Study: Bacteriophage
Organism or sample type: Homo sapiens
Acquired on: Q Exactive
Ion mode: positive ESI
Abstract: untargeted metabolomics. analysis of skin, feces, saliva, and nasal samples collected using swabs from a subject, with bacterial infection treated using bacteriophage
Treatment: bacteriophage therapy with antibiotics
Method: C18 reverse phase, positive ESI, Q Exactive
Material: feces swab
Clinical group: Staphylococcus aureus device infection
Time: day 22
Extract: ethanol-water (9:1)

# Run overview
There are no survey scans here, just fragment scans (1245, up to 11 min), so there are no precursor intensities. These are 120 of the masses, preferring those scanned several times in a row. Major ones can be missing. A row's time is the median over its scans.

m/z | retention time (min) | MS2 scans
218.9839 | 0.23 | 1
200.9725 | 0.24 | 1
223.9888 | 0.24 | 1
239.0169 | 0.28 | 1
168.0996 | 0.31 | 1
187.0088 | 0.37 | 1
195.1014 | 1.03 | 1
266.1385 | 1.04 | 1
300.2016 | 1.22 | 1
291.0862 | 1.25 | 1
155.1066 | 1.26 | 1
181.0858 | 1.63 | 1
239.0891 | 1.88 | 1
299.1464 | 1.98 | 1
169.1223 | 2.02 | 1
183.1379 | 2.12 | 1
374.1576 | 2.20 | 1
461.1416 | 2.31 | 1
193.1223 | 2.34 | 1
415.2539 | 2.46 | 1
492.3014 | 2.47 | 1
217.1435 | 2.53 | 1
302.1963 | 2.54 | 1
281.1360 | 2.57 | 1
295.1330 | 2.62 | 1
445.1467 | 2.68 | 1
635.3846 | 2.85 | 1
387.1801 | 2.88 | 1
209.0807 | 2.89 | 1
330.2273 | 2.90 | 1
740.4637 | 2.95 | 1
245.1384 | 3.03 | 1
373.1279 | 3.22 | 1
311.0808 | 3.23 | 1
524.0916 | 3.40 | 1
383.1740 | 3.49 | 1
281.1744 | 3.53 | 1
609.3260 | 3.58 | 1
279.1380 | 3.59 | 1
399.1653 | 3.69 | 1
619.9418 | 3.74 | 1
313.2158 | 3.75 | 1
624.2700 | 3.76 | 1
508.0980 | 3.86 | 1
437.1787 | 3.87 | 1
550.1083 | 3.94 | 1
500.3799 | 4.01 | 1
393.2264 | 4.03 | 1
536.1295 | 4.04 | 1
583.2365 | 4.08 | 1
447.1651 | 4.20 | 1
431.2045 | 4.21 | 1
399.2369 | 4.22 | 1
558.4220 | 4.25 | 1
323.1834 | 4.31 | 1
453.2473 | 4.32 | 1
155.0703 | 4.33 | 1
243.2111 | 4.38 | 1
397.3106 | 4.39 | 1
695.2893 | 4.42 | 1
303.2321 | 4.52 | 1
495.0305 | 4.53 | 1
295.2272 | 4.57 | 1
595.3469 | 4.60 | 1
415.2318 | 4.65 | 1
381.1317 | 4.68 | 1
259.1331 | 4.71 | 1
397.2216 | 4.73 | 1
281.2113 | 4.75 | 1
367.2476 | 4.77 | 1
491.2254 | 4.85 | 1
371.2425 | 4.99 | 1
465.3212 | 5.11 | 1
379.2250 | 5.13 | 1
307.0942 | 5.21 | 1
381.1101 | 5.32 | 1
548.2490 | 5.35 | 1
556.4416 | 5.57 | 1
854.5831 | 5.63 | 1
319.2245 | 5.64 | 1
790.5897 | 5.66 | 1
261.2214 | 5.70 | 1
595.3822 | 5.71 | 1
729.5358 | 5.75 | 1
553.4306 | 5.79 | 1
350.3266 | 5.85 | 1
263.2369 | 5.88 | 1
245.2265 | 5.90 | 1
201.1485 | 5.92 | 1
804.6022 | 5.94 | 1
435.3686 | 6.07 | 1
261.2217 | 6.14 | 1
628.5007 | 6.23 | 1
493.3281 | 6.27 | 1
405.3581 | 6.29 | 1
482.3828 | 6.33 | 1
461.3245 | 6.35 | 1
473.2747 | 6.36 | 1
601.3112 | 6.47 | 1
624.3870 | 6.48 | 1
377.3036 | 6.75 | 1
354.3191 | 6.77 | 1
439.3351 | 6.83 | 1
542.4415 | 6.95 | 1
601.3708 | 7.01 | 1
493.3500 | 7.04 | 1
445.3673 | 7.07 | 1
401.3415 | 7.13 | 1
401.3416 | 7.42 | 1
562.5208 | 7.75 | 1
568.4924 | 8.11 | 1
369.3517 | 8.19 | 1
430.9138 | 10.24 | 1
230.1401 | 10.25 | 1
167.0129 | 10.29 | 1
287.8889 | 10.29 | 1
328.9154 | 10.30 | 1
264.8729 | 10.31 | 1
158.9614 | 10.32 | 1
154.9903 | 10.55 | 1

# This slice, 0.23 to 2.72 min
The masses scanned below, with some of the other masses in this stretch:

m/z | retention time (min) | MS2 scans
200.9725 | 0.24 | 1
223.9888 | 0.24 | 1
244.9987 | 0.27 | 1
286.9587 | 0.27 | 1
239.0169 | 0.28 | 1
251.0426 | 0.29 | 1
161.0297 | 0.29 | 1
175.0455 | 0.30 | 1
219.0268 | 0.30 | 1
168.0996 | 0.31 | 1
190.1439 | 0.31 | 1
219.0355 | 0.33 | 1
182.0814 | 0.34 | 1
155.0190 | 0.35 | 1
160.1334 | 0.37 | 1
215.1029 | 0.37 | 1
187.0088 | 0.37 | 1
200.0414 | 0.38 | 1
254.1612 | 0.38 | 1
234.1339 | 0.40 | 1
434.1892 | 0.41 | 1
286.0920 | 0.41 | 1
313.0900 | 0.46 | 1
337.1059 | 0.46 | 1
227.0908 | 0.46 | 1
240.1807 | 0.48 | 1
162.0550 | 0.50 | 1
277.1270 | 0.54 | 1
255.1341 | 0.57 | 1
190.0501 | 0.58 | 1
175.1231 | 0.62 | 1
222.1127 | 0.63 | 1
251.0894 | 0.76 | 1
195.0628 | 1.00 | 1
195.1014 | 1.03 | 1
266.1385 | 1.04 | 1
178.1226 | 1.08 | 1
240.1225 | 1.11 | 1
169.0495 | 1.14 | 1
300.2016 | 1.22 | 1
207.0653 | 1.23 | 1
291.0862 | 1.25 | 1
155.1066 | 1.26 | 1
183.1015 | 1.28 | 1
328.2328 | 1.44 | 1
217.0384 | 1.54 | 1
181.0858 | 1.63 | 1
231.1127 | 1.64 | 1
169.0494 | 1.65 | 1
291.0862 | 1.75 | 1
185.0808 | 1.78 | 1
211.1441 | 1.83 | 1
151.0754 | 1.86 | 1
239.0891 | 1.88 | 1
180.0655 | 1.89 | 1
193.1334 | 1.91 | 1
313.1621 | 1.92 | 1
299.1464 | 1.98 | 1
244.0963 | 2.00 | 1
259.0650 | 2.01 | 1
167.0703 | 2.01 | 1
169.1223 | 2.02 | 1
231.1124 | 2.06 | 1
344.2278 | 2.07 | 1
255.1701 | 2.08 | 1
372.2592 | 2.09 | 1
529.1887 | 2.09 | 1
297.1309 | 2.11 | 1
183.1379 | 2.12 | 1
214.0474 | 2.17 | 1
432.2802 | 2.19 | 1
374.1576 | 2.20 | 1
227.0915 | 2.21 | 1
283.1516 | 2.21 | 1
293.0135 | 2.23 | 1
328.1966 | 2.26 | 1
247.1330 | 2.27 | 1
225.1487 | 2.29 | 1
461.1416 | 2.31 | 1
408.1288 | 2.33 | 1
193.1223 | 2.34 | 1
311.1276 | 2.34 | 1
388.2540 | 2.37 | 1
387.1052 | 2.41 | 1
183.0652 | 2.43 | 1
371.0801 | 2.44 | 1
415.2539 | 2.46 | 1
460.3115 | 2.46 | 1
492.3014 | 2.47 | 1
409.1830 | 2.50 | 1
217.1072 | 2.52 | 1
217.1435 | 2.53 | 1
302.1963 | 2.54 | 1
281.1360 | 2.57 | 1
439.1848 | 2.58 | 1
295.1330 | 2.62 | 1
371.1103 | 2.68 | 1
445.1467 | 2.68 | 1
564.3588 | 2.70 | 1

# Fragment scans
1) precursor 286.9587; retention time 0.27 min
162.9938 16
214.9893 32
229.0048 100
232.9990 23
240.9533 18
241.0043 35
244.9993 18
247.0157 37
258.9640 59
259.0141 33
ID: Mass differences fit CO to 258.9640, CH2O2 to 240.9533.

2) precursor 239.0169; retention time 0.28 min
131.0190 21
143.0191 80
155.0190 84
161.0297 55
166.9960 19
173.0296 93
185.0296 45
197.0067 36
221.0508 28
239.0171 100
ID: Mass differences fit C2H2O to 197.0067.

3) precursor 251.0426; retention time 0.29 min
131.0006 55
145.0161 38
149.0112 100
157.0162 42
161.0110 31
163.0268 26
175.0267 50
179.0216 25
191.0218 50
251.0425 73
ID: Candidate ion formulas, none certain: C7H12N2O6P+, score 0.48; C8H12ClN2O5+, score 0.14. Mass differences fit C2H4O2 to 191.0218.

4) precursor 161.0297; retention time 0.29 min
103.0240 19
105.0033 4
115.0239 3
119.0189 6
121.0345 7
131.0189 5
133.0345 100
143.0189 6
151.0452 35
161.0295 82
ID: Likely magnesium adduct ion: MgC4H9O5+. Confidence 0.94.

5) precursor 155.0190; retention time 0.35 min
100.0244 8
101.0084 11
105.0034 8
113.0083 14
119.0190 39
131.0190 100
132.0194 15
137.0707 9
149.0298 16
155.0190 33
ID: Mass differences fit C2H2O to 113.0083.

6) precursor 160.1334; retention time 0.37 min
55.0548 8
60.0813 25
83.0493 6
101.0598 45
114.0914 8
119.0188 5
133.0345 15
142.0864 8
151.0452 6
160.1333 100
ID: Composition C8H18NO2+; not identified further. Confidence 1.00.
Peak assignments:
160.1333 C8H18NO2+ precursor
114.0914 C6H12NO+
101.0598 C5H9O2+
83.0493 C5H7O+
60.0813 C3H10N+
55.0548 C4H7+

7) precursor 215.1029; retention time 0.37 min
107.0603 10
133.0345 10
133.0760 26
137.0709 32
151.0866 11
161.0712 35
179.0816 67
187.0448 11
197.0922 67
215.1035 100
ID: Likely formula C9H14N2O4 ([M+H]+, ion C9H15N2O4+). Confidence 0.95.
Peak assignments:
215.1035 C9H15N2O4+ precursor
197.0922 C9H13N2O3+
179.0816 C9H11N2O2+
161.0712 C9H9N2O+
151.0866 C8H11N2O+
137.0709 C7H9N2O+
133.0760 C8H9N2+
107.0603 C6H7N2+

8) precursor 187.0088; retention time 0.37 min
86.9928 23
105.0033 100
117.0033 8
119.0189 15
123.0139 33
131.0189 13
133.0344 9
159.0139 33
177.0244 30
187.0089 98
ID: Mass differences fit CO to 159.0139.

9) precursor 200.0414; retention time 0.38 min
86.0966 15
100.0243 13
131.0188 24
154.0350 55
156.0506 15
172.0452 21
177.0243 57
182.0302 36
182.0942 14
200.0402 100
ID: Mass differences fit H2O to 182.0302, CO2 to 156.0506, CH2O2 to 154.0350.

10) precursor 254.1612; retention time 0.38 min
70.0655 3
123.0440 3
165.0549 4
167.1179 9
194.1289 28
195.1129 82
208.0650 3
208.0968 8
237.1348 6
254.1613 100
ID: Composition C11H20N5O2+; not identified further. Confidence 1.00.
Peak assignments:
254.1613 C11H20N5O2+ precursor
237.1348 C11H17N4O2+
195.1129 C10H15N2O2+
194.1289 C10H16N3O+
167.1179 C9H15N2O+

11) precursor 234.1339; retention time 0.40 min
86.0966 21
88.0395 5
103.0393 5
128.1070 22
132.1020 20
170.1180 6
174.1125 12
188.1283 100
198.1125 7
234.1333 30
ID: Likely formula C10H19NO5 ([M+H]+, ion C10H20NO5+). Confidence 0.96.
Candidates for C10H19NO5 [M+H]+, with the chance of each:
CC(C)CC(NCC(O)CC(=O)O)C(=O)O (in silico) 0.16
CC(C)CC(NCCC(O)C(=O)O)C(=O)O 0.11
none of these 0.73
Peak assignments:
234.1333 C10H20NO5+ precursor
198.1125 C10H16NO3+
188.1283 C9H18NO3+
174.1125 C8H16NO3+
170.1180 C9H16NO2+
132.1020 C6H14NO2+
128.1070 C7H14NO+
103.0393 C4H7O3+
88.0395 C3H6NO2+
86.0966 C5H12N+

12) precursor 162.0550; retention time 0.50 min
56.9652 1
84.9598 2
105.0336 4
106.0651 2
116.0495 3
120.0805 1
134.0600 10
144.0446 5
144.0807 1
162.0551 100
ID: Likely formula C9H7NO2 ([M+H]+, ion C9H8NO2+). Confidence 0.94.
Candidates for C9H7NO2 [M+H]+, with the chance of each:
3-hydroxy-1H-quinolin-2-one, O=c1[nH]c2ccccc2cc1O 0.21
quinoline-2,6-diol, Oc1ccc2nc(O)ccc2c1 0.04
2,8-Quinolinediol, O=c1ccc2cccc(O)c2[nH]1 0.03
none of these 0.72
Peak assignments:
162.0551 C9H8NO2+ precursor
144.0446 C9H6NO+
134.0600 C8H8NO+
116.0495 C8H6N+
106.0651 C7H8N+
105.0336 C7H5O+

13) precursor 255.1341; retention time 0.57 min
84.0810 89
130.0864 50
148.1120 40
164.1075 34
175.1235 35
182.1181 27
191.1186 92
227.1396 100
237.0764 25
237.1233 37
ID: Composition C12H19N2O4+; not identified further. Confidence 0.99. Class: Carboxylic acids and derivatives.
Candidates for C12H18N2O4 [M+H]+, with the chance of each:
Furosine, NC(CCCCNCC(=O)c1ccco1)C(=O)O 0.06
pyrraline, NC(CCCCn1c(C=O)ccc1CO)C(=O)O 0.04
none of these 0.90
Peak assignments:
237.1233 C12H17N2O3+
227.1396 C11H19N2O3+
191.1186 C11H15N2O+
182.1181 C10H16NO2+
175.1235 C11H15N2+
164.1075 C10H14NO+
148.1120 C10H14N+
130.0864 C6H12NO2+
84.0810 C5H10N+

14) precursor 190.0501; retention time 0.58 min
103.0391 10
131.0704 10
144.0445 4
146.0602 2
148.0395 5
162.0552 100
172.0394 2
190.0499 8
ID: Likely Kynurenic acid, O=C(O)c1cc(=O)c2ccccc2[nH]1 (C10H7NO3, [M+H]+). Confidence 0.76.
Candidates for C10H7NO3 [M+H]+, with the chance of each:
Kynurenic acid, O=C(O)c1cc(=O)c2ccccc2[nH]1 0.76
8-hydroxy-2-quinolinecarboxylic acid, O=C(O)c1ccc2cccc(O)c2n1 0.05
none of these 0.19
Peak assignments:
190.0499 C10H8NO3+ precursor
162.0552 C9H8NO2+
148.0395 C8H6NO2+

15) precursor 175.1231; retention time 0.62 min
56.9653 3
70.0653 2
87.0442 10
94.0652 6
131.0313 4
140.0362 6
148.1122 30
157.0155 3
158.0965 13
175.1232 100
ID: Composition C11H15N2+; not identified further. May be an in-source fragment. Confidence 0.96.
Peak assignments:
175.1232 C11H15N2+ precursor
158.0965 C11H12N+
148.1122 C10H14N+
94.0652 C6H8N+
70.0653 C4H8N+

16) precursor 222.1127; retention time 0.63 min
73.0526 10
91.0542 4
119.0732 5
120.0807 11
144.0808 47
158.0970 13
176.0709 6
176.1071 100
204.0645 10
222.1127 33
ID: Composition C12H16NO3+; not identified further. Confidence 1.00. Class: Carboxylic acids and derivatives.
Candidates for C12H17NO4 [M+H-H2O]+, with the chance of each:
CC(NC(Cc1ccccc1)C(=O)O)C(O)O 0.18
none of these 0.82
Peak assignments:
222.1127 C12H16NO3+ precursor
176.1071 C11H14NO+
176.0709 C10H10NO2+
158.0970 C11H12N+
144.0808 C10H10N+
120.0807 C8H10N+
91.0542 C7H7+

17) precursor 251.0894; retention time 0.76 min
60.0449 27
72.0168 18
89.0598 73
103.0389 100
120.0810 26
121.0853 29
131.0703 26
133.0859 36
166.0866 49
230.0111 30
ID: Low-mass fragments fit 133.0859 C6H13O3+, 131.0703 C6H11O3+, 120.0810 C8H10N+, 103.0389 C4H7O3+, 89.0598 C4H9O2+, 60.0449 C2H6NO+. Possible markers: 133.0859 (polyethylene glycol unit), 120.0810 (phenylalanine immonium), 89.0598 (polyethylene glycol unit).

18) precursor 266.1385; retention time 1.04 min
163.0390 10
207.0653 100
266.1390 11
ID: Composition C14H20NO4+; not identified further. Confidence 0.99.
Peak assignments:
266.1390 C14H20NO4+ precursor
207.0653 C11H11O4+
163.0390 C9H7O3+

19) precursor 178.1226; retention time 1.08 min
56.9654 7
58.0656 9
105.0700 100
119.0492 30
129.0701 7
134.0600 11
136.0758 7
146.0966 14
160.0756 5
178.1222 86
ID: Likely formula C11H15NO ([M+H]+, ion C11H16NO+). Confidence 0.95.
Peak assignments:
178.1222 C11H16NO+ precursor
146.0966 C10H12N+
136.0758 C8H10NO+
134.0600 C8H8NO+
129.0701 C10H9+
119.0492 C8H7O+
105.0700 C8H9+
58.0656 C3H8N+

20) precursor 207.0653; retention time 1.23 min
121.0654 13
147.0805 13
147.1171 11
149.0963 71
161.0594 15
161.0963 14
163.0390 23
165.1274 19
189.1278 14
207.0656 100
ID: Best ion formula, uncertain: C11H11O4+. The call may need more than this one scan.

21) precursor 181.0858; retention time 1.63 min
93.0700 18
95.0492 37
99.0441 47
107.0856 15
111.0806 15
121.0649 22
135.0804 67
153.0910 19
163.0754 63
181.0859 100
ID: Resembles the [M+H-H2O]+ spectrum of 3,4-dihydroxyphenylglycol (OCC(O)c1ccc(O)c(O)c1, m/z 153.0546); the precursor differs by +C2H4. Ion formula C10H13O3+. The link is tentative.
Peak assignments:
181.0859 C10H13O3+ precursor
163.0754 C10H11O2+
153.0910 C9H13O2+
135.0804 C9H11O+
121.0649 C8H9O+
111.0806 C7H11O+
107.0856 C8H11+
95.0492 C6H7O+
93.0700 C7H9+

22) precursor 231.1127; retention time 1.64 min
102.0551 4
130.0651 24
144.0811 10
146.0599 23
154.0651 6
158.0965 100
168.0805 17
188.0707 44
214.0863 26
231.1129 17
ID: C13H14N2O2, seen as [M+H]+. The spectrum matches Tetrahydroharman-3-carboxylic acid, CC1NC(C(=O)O)Cc2c1[nH]c1ccccc21 (MSI level 2). Belongs to Alkaloids and derivatives / Harmala alkaloids.
Peak assignments:
231.1129 C13H15N2O2+ precursor
214.0863 C13H12NO2+
188.0707 C11H10NO2+
168.0805 C12H10N+
158.0965 C11H12N+
154.0651 C11H8N+
146.0599 C9H8NO+
144.0811 C10H10N+
130.0651 C9H8N+ indolylmethyl (quinolinium)
102.0551 C4H8NO2+

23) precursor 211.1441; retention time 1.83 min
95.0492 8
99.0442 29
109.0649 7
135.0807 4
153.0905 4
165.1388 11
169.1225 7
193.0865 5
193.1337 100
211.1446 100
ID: Likely formula C11H18N2O2 ([M+H]+, ion C11H19N2O2+). Confidence 0.99.
Candidates for C11H18N2O2 [M+H]+, with the chance of each:
8-(1H-imidazol-5-yl)octanoic acid, O=C(O)CCCCCCCc1cnc[nH]1 0.49
none of these 0.51
Peak assignments:
211.1446 C11H19N2O2+ precursor
193.1337 C11H17N2O+
169.1225 C10H17O2+
165.1388 C10H17N2+
135.0807 C9H11O+
109.0649 C7H9O+
99.0442 C5H7O2+
95.0492 C6H7O+

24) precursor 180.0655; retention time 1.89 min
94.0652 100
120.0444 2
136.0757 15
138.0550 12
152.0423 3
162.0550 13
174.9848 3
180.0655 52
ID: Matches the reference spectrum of 4-Acetamidobenzoic acid. Formula C9H9NO3, ion [M+H]+, structure CC(=O)Nc1ccc(C(=O)O)cc1. Belongs to Benzenoids / Benzene and substituted derivatives.
Peak assignments:
180.0655 C9H10NO3+ precursor
162.0550 C9H8NO2+
138.0550 C7H8NO2+
136.0757 C8H10NO+
120.0444 C7H6NO+
94.0652 C6H8N+

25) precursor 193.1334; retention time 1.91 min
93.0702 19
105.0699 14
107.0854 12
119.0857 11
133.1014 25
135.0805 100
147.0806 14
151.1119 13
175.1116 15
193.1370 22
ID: Comes out with scan 23, and the two masses fit one molecule, C11H18N2O2, as [M+H]+ there and [M+H-H2O]+ here. That would make the ion C11H17N2O+.
Peak assignments:
151.1119 C10H15O+
147.0806 C10H11O+
135.0805 C9H11O+
133.1014 C10H13+
119.0857 C9H11+
107.0854 C8H11+
105.0699 C8H9+
93.0702 C7H9+

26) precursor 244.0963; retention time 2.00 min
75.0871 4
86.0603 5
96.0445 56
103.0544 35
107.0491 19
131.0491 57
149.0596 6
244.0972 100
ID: Composition C14H14NO3+; not identified further. Confidence 0.94. Class: Phenylpropanoic acids.
Peak assignments:
244.0972 C14H14NO3+ precursor
149.0596 C9H9O2+
131.0491 C9H7O+
107.0491 C7H7O+
103.0544 C8H7+
96.0445 C5H6NO+
86.0603 C4H8NO+

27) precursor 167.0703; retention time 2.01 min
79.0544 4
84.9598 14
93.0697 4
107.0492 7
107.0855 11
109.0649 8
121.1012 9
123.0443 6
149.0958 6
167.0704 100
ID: Likely formula C9H10O3 ([M+H]+, ion C9H11O3+). Confidence 0.83.
Peak assignments:
167.0704 C9H11O3+ precursor
123.0443 C7H7O2+
109.0649 C7H9O+
107.0492 C7H7O+
93.0697 C7H9+
79.0544 C6H7+

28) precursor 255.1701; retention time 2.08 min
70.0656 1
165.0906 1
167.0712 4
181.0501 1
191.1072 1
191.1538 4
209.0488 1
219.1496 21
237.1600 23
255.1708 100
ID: Likely formula C13H22N2O3 ([M+H]+, ion C13H23N2O3+). Confidence 0.71.
Candidates for C13H22N2O3 [M+H]+, with the chance of each:
O=C(O)CCCCCCCCC(O)c1cnc[nH]1 (in silico) 0.11
none of these 0.89
Peak assignments:
255.1708 C13H23N2O3+ precursor
237.1600 C13H21N2O2+
219.1496 C13H19N2O+
191.1538 C12H19N2+
191.1072 C12H15O2+
167.0712 C9H11O3+
70.0656 C4H8N+

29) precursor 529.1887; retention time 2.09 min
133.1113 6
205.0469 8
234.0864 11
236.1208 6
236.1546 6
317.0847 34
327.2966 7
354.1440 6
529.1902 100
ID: Likely formula C22H34O13 ([M+Na]+, ion C22H34NaO13+). Confidence 0.92.
Peak assignments:
529.1902 C22H34NaO13+ precursor
317.0847 C11H18NaO9+
234.0864 C11H15NaO4+•
205.0469 C9H10NaO4+

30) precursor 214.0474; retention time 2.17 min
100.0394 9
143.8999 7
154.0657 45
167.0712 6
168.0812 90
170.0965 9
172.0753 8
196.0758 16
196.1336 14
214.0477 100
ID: Low-mass fragments fit 100.0394 C4H6NO2+.

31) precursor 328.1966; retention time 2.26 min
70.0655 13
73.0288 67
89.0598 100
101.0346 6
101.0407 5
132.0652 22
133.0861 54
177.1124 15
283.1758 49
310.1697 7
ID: Composition C13H30NO8+; not identified further. Confidence 0.99. Class: Carboxylic acids and derivatives.
Peak assignments:
283.1758 C12H27O7+
177.1124 C8H17O4+
133.0861 C6H13O3+
89.0598 C4H9O2+
73.0288 C3H5O2+

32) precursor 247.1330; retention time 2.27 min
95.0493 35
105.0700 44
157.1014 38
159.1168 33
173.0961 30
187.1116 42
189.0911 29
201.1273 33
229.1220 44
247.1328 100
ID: Composition C15H19O3+; not identified further. Confidence 1.00.
Candidates for C15H20O4 [M+H-H2O]+, with the chance of each:
Trichothecolon, CC1=CC2OC3CC(O)C(C)(C2(C)CC1=O)C31CO1 0.06
CC1=CC2OC3CC(O)C(C)(C34CO4)C2(C)C2OC12 0.05
none of these 0.89
Peak assignments:
247.1328 C15H19O3+ precursor
229.1220 C15H17O2+
201.1273 C14H17O+
189.0911 C12H13O2+
187.1116 C13H15O+
173.0961 C12H13O+
159.1168 C12H15+
157.1014 C12H13+
105.0700 C8H9+
95.0493 C6H7O+

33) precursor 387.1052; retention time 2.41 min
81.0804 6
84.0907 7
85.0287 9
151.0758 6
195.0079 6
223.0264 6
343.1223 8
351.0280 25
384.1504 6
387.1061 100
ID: Composition C18H20NaO8+; not identified further. Another ion of the same compound would help confirm this.

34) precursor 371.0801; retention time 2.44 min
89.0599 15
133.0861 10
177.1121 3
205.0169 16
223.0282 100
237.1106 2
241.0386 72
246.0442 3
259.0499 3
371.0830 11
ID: Likely metal adduct ion. Confidence 0.79.

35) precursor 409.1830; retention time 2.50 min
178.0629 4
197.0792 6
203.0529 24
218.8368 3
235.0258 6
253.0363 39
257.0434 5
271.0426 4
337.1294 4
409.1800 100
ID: No annotation.

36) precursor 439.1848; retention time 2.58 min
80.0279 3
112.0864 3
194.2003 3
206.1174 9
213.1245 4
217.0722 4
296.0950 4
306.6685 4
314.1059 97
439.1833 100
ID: Composition C22H28N2NaO6+; not identified further. Another ion of the same compound would help confirm this.

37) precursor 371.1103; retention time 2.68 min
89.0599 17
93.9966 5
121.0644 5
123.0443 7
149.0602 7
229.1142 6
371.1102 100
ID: Best ion formula, uncertain: C18H20NaO7+. Confidence 0.65.
Peak assignments:
371.1102 C18H20NaO7+ precursor
149.0602 C9H9O2+
123.0443 C7H7O2+
121.0644 C8H9O+
89.0599 C4H9O2+

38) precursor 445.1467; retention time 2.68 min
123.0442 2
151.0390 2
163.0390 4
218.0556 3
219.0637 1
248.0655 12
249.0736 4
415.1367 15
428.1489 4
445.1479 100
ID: Likely formula C21H26O9 ([M+Na]+, ion C21H26NaO9+). Confidence 0.93.
Candidates for C21H26O9 [M+Na]+, with the chance of each:
COc1cc(C(O)C(CO)Oc2c(OC)cc(C(=O)CCO)cc2OC)ccc1O 0.51
none of these 0.49
Peak assignments:
445.1479 C21H26NaO9+ precursor
415.1367 C20H24NaO8+
249.0736 C11H14NaO5+
248.0655 C11H13NaO5+•
219.0637 C10H12NaO4+
218.0556 C10H11NaO4+•
163.0390 C9H7O3+
151.0390 C8H7O3+
123.0442 C7H7O2+

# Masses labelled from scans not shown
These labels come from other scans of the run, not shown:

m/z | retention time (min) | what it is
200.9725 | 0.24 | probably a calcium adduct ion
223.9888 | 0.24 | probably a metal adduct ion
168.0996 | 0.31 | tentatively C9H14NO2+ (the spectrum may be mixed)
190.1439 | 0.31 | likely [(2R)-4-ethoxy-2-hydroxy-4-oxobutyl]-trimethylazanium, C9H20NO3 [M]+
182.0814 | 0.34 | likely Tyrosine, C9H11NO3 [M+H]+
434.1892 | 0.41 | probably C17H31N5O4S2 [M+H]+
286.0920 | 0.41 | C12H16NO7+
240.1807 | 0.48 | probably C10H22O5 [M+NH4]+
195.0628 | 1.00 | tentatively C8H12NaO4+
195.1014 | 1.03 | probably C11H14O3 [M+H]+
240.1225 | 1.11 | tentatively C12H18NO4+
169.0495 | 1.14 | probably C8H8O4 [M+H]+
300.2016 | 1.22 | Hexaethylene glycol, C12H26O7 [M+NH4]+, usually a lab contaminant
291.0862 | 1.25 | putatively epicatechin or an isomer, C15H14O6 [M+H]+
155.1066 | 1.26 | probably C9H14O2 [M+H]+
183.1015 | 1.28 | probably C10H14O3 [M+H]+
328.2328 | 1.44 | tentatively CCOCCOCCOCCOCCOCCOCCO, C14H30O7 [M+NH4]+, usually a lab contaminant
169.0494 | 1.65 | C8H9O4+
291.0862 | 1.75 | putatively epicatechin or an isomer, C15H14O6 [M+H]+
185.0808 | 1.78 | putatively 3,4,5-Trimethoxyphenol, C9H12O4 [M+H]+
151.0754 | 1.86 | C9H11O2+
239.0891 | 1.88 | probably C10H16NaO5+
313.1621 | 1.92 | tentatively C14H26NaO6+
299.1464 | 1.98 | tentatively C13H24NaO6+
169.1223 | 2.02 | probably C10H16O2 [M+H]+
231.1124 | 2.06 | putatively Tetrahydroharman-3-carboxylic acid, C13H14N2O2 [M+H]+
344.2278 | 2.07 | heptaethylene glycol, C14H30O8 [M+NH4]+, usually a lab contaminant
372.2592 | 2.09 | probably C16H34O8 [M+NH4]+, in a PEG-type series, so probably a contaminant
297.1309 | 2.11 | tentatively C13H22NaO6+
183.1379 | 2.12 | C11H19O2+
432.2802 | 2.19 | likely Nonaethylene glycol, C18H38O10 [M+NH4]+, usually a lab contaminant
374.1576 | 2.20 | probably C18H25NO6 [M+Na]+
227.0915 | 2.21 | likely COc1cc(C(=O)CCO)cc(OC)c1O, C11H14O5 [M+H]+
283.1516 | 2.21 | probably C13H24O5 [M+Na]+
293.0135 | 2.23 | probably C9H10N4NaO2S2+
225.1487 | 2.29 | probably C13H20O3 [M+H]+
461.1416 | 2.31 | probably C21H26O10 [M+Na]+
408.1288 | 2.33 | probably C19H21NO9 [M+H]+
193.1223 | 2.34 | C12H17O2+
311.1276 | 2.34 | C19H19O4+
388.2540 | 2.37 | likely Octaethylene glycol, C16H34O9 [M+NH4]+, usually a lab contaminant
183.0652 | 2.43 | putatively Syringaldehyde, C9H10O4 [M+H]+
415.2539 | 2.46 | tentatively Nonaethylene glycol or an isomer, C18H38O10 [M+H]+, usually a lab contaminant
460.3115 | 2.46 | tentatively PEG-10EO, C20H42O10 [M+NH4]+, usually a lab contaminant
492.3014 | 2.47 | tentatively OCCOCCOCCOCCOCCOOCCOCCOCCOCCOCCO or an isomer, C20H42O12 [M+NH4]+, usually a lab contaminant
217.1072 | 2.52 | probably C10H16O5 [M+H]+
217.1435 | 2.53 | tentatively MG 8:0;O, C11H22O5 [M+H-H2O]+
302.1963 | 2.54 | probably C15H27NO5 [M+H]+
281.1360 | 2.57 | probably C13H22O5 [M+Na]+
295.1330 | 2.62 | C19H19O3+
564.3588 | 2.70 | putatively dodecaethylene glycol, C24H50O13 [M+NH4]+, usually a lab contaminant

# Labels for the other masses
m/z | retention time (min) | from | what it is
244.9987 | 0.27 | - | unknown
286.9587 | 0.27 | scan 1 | unknown
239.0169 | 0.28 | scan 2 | unknown
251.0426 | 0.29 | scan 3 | unknown
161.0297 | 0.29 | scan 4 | probably a magnesium adduct ion
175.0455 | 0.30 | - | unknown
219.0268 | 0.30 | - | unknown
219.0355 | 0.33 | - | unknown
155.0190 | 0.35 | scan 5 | unknown
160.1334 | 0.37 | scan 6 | C8H18NO2+
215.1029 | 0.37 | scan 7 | probably C9H14N2O4 [M+H]+
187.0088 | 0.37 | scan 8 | unknown
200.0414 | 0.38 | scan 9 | unknown
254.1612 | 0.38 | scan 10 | C11H20N5O2+
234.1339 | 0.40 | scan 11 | probably C10H19NO5 [M+H]+
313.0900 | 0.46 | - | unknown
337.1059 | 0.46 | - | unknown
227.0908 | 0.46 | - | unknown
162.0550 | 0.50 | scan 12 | probably C9H7NO2 [M+H]+
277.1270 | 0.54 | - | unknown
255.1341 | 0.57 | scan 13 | C12H19N2O4+
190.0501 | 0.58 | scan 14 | likely Kynurenic acid, C10H7NO3 [M+H]+
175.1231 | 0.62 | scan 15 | probably C11H15N2+
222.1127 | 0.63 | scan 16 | C12H16NO3+
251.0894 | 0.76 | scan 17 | unknown
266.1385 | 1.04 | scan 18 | C14H20NO4+
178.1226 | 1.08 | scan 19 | probably C11H15NO [M+H]+
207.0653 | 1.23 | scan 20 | tentatively C11H11O4+
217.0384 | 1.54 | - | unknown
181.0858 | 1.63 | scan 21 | C10H13O3+
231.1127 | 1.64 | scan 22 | putatively Tetrahydroharman-3-carboxylic acid, C13H14N2O2 [M+H]+
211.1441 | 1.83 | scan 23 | probably C11H18N2O2 [M+H]+
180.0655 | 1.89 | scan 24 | putatively 4-Acetamidobenzoic acid, C9H9NO3 [M+H]+
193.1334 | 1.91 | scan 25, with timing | probably [M+H-H2O]+ of the molecule that gives 211.1441 (C11H18N2O2)
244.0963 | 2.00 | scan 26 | C14H14NO3+
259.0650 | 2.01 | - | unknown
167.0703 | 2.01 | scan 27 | probably C9H10O3 [M+H]+
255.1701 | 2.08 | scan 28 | probably C13H22N2O3 [M+H]+
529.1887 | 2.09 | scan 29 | probably C22H34O13 [M+Na]+
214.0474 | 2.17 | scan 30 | unknown
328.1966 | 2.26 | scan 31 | C13H30NO8+
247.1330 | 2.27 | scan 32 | C15H19O3+
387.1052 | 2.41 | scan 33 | probably C18H20NaO8+
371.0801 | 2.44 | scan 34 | probably a metal adduct ion
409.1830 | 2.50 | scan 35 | unknown
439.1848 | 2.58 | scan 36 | probably C22H28N2NaO6+
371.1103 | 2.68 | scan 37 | tentatively C18H20NaO7+
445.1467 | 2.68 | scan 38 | probably C21H26O9 [M+Na]+

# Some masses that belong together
- At 1.83 min, 2 masses probably come from one molecule, C11H18N2O2: 211.1441 [M+H]+ and 193.1334 [M+H-H2O]+.